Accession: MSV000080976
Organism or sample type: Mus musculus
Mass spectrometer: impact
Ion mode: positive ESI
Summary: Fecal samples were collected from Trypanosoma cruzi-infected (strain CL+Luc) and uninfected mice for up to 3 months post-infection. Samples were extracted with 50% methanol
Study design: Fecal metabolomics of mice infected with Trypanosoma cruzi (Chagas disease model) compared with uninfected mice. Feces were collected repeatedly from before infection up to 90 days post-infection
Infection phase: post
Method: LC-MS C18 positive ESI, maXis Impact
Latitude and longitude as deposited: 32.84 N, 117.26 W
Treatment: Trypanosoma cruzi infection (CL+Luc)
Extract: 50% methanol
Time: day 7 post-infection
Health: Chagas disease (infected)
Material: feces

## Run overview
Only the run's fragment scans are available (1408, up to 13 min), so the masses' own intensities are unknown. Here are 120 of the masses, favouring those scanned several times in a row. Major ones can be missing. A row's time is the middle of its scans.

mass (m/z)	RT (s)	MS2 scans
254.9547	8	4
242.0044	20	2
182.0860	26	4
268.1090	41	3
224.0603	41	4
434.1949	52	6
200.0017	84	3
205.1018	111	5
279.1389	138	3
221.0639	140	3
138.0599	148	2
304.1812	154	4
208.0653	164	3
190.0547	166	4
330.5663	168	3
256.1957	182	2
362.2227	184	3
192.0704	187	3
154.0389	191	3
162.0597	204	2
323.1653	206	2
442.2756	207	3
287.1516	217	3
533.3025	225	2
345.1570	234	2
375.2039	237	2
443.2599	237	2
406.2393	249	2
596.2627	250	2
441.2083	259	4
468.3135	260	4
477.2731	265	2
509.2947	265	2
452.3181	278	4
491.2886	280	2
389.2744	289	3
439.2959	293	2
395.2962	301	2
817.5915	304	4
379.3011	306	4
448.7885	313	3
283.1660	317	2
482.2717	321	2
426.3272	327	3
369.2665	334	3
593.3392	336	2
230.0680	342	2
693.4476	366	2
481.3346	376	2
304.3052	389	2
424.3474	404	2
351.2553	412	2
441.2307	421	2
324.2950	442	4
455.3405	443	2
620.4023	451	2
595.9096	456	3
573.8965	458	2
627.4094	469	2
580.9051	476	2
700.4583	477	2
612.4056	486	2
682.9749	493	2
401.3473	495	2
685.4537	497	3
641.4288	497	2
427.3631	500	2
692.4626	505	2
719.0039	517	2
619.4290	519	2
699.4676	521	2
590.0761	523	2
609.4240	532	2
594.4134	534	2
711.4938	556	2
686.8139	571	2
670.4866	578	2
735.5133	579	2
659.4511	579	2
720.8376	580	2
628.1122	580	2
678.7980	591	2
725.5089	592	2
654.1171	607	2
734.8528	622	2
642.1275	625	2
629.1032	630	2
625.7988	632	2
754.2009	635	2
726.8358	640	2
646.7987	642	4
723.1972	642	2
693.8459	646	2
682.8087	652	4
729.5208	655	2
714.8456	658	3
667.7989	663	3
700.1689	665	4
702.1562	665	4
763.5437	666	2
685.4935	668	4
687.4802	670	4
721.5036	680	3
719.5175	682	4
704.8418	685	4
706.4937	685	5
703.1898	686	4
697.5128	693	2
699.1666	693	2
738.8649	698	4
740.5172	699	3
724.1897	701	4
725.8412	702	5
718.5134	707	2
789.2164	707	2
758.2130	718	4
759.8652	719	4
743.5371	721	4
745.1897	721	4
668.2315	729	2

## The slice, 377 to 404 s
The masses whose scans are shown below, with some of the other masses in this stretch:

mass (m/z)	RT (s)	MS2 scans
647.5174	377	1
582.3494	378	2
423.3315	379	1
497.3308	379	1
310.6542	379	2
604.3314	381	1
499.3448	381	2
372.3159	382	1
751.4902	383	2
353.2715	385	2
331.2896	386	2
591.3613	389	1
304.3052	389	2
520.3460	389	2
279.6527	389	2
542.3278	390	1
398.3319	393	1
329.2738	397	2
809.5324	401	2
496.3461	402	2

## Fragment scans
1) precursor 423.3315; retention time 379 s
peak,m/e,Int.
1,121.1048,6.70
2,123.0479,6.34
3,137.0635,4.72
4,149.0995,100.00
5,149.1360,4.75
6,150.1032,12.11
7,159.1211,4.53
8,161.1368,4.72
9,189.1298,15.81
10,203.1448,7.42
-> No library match. Candidate ion formulas, none certain: C26H47O2S+, score 0.70. If C26H47O2S+: assigned ions: 203.1448 C14H19O+, 189.1298 C13H17O+, 161.1368 C9H21S+, 159.1211 C9H19S+, 149.0995 C7H17OS+, 137.0635 C5H13O2S+, 123.0479 C4H11O2S+.

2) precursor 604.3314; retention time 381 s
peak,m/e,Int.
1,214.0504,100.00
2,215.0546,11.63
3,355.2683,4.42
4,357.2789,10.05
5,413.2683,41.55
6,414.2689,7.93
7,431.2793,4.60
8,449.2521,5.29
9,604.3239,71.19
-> Ion formula probably C34H47NNaO7+.
Assigned peaks:
- m/z 355.2683 C24H35O2+
- m/z 604.3239 C34H47NNaO7+ precursor
Structure candidates for C34H47NO7 [M+Na]+, most likely first:
- CC(CCC(=O)O)C1CCC2C3C(O)CC4CC(OC(=O)CC5C(=O)Nc6ccccc65)CCC4(C)C3CC(O)C12C (in silico) 23%
- none of these 77%

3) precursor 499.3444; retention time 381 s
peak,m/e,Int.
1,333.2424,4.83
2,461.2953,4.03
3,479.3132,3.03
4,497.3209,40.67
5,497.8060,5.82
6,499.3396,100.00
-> Ion formula probably C24H52O8P+. The call may need more than this one scan.

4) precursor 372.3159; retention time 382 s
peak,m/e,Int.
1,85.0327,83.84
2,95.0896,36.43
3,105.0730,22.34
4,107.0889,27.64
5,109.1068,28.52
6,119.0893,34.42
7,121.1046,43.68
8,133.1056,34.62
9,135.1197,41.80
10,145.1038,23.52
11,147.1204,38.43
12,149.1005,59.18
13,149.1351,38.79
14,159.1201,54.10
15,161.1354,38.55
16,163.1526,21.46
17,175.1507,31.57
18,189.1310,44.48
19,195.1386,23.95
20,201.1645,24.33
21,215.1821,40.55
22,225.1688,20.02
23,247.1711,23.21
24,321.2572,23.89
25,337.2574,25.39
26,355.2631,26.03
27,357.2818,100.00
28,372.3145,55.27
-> Ion formula probably C21H42NO4+. Much of the strong signal is not assigned to this ion.

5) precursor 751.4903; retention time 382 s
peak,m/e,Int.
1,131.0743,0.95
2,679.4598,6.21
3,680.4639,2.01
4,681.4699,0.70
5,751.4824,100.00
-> Ion formula probably C36H72NaO14+. This ion alone may not settle the call.
Assigned peaks:
- m/z 679.4598 C33H68NaO12+
- m/z 751.4824 C36H72NaO14+ precursor

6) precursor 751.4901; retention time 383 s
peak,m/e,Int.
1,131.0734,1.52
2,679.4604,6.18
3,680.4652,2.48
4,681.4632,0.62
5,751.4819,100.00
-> Ion formula probably C36H72NaO14+. This ion alone may not settle the call.

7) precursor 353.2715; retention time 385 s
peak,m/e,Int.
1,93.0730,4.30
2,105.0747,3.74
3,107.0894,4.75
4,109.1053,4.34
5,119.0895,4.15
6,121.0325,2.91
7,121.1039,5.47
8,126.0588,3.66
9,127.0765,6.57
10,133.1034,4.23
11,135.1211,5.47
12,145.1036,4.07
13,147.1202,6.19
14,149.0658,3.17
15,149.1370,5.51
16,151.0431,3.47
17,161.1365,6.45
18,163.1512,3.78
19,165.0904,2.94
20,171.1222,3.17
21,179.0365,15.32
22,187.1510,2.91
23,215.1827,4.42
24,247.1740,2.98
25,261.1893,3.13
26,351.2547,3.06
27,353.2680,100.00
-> Ion formula probably C21H37O4+. A better scan would help confirm this.

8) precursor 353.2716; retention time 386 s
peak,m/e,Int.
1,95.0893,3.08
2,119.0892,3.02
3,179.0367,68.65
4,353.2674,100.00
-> Ion formula probably C21H37O4+. A better scan would help confirm this.

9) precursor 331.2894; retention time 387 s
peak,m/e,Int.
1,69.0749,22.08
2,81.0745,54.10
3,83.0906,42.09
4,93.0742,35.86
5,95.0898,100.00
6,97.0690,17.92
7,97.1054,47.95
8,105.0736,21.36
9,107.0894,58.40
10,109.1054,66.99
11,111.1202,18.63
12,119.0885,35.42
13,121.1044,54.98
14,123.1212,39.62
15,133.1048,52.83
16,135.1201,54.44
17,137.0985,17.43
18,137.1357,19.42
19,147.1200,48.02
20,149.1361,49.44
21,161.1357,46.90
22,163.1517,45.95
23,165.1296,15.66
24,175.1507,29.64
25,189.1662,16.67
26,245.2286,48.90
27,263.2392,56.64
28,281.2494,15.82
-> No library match. No formula scored well.

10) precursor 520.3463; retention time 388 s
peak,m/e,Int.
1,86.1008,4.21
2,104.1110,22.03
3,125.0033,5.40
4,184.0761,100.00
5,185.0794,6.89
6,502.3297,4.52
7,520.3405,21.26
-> C26H51NO7P+; most likely C26H50NO7P as [M+H]+. No structure assigned. Class: Glycerophospholipids.
Assigned peaks:
- m/z 502.3297 C26H49NO6P+
- m/z 520.3405 C26H51NO7P+ precursor

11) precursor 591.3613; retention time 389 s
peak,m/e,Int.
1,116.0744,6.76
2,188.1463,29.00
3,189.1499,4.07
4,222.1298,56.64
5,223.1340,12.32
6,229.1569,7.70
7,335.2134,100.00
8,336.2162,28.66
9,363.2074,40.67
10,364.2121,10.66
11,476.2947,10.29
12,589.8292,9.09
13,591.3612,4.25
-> Ion formula probably C34H47N4O5+.
Assigned peaks:
- m/z 188.1463 C13H18N+
- m/z 222.1298 C16H16N+
- m/z 229.1569 C11H21N2O3+
- m/z 335.2134 C22H27N2O+
- m/z 476.2947 C29H38N3O3+
- m/z 591.3612 C34H47N4O5+ precursor

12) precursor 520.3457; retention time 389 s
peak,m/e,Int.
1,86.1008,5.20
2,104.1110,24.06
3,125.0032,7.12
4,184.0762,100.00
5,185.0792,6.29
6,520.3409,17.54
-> C26H51NO7P+; most likely C26H50NO7P as [M+H]+. No structure assigned.
Assigned peaks:
- m/z 184.0762 C12H10NO+
- m/z 520.3409 C26H51NO7P+ precursor

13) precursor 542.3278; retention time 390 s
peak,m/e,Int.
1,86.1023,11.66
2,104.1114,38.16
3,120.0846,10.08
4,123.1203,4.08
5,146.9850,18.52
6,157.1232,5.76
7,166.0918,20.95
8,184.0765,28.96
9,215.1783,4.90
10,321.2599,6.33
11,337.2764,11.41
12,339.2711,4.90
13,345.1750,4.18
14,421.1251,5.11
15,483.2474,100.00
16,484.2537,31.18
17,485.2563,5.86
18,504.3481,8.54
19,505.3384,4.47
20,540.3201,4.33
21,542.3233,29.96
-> Comes out with scan 10, and together they fit one molecule, C26H50NO7P, as [M+H]+ there and [M+Na]+ here. That would make the ion C26H50NNaO7P+.
Assigned peaks:
- m/z 146.9850 C4H4O4P+
- m/z 157.1232 C9H17O2+
- m/z 184.0765 C12H10NO+
- m/z 483.2474 C23H41NaO7P+
- m/z 542.3233 C26H50NNaO7P+ precursor

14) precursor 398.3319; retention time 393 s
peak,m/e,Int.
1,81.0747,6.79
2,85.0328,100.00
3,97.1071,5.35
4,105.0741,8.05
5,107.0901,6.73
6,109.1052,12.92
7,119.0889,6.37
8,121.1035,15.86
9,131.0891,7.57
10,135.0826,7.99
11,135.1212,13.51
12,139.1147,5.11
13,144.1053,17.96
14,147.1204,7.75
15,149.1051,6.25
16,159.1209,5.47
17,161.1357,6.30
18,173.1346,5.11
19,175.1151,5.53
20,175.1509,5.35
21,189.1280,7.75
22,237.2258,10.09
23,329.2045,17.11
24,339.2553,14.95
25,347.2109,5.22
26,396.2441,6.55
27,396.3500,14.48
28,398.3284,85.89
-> Ion formula probably C23H44NO4+. A better scan would help confirm this. Much of the strong signal is not assigned to this ion.

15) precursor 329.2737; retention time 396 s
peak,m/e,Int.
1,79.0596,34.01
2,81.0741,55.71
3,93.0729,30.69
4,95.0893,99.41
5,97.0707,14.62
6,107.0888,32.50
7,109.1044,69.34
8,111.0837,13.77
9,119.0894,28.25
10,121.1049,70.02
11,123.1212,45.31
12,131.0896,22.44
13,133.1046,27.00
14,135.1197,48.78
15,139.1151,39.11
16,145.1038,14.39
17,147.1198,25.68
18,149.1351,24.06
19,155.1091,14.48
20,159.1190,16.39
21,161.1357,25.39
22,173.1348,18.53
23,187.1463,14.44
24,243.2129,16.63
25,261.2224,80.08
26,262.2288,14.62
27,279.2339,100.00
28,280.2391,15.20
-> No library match. No formula scored well.

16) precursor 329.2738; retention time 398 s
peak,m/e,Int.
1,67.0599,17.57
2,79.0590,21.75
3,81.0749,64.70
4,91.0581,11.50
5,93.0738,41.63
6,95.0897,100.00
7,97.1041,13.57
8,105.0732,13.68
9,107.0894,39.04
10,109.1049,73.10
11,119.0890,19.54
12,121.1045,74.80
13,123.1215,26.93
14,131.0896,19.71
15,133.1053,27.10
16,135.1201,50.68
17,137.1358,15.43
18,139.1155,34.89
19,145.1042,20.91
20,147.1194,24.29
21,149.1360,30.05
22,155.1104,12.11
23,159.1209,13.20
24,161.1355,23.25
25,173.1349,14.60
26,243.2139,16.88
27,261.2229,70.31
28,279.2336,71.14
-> C19H37O4+; most likely C19H36O4 as [M+H]+. No structure assigned. Much of the strong signal is not assigned to this ion.

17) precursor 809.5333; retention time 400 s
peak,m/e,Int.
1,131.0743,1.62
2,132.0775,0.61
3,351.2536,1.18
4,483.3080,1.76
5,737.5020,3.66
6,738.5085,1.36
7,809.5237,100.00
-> Ion formula probably C39H78NaO15+. This ion alone may not settle the call.
Assigned peaks:
- m/z 737.5020 C36H74NaO13+
- m/z 809.5237 C39H78NaO15+ precursor

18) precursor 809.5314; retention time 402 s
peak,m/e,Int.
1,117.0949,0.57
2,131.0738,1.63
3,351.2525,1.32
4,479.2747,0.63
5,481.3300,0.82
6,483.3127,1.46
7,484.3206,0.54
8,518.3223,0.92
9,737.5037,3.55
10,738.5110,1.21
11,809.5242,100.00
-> Ion formula probably C39H78NaO15+. This ion alone may not settle the call.

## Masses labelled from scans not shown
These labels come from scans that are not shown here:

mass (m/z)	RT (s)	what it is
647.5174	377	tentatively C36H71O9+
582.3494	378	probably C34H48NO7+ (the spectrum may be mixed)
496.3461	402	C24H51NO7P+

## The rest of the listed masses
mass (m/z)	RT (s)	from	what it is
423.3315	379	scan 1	not assigned
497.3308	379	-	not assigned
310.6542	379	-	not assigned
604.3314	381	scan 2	tentatively C34H47NNaO7+
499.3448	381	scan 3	tentatively C24H52O8P+
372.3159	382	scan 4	tentatively C21H42NO4+ (the spectrum may be mixed)
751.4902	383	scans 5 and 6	tentatively C36H72NaO14+
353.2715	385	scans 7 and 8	tentatively C21H37O4+
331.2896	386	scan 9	not assigned
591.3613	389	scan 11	tentatively C34H47N4O5+
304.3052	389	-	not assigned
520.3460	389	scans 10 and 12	probably C26H50NO7P [M+H]+
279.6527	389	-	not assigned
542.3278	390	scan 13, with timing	probably [M+Na]+ of the molecule that gives 520.3460 (C26H50NO7P)
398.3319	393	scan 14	tentatively C23H44NO4+ (the spectrum may be mixed)
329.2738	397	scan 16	probably C19H36O4 [M+H]+ (the spectrum may be mixed)
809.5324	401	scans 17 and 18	tentatively C39H78NaO15+

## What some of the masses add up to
- At 389 s, 2 masses probably come from one molecule, C26H50NO7P: 520.3460 [M+H]+ and 542.3278 [M+Na]+.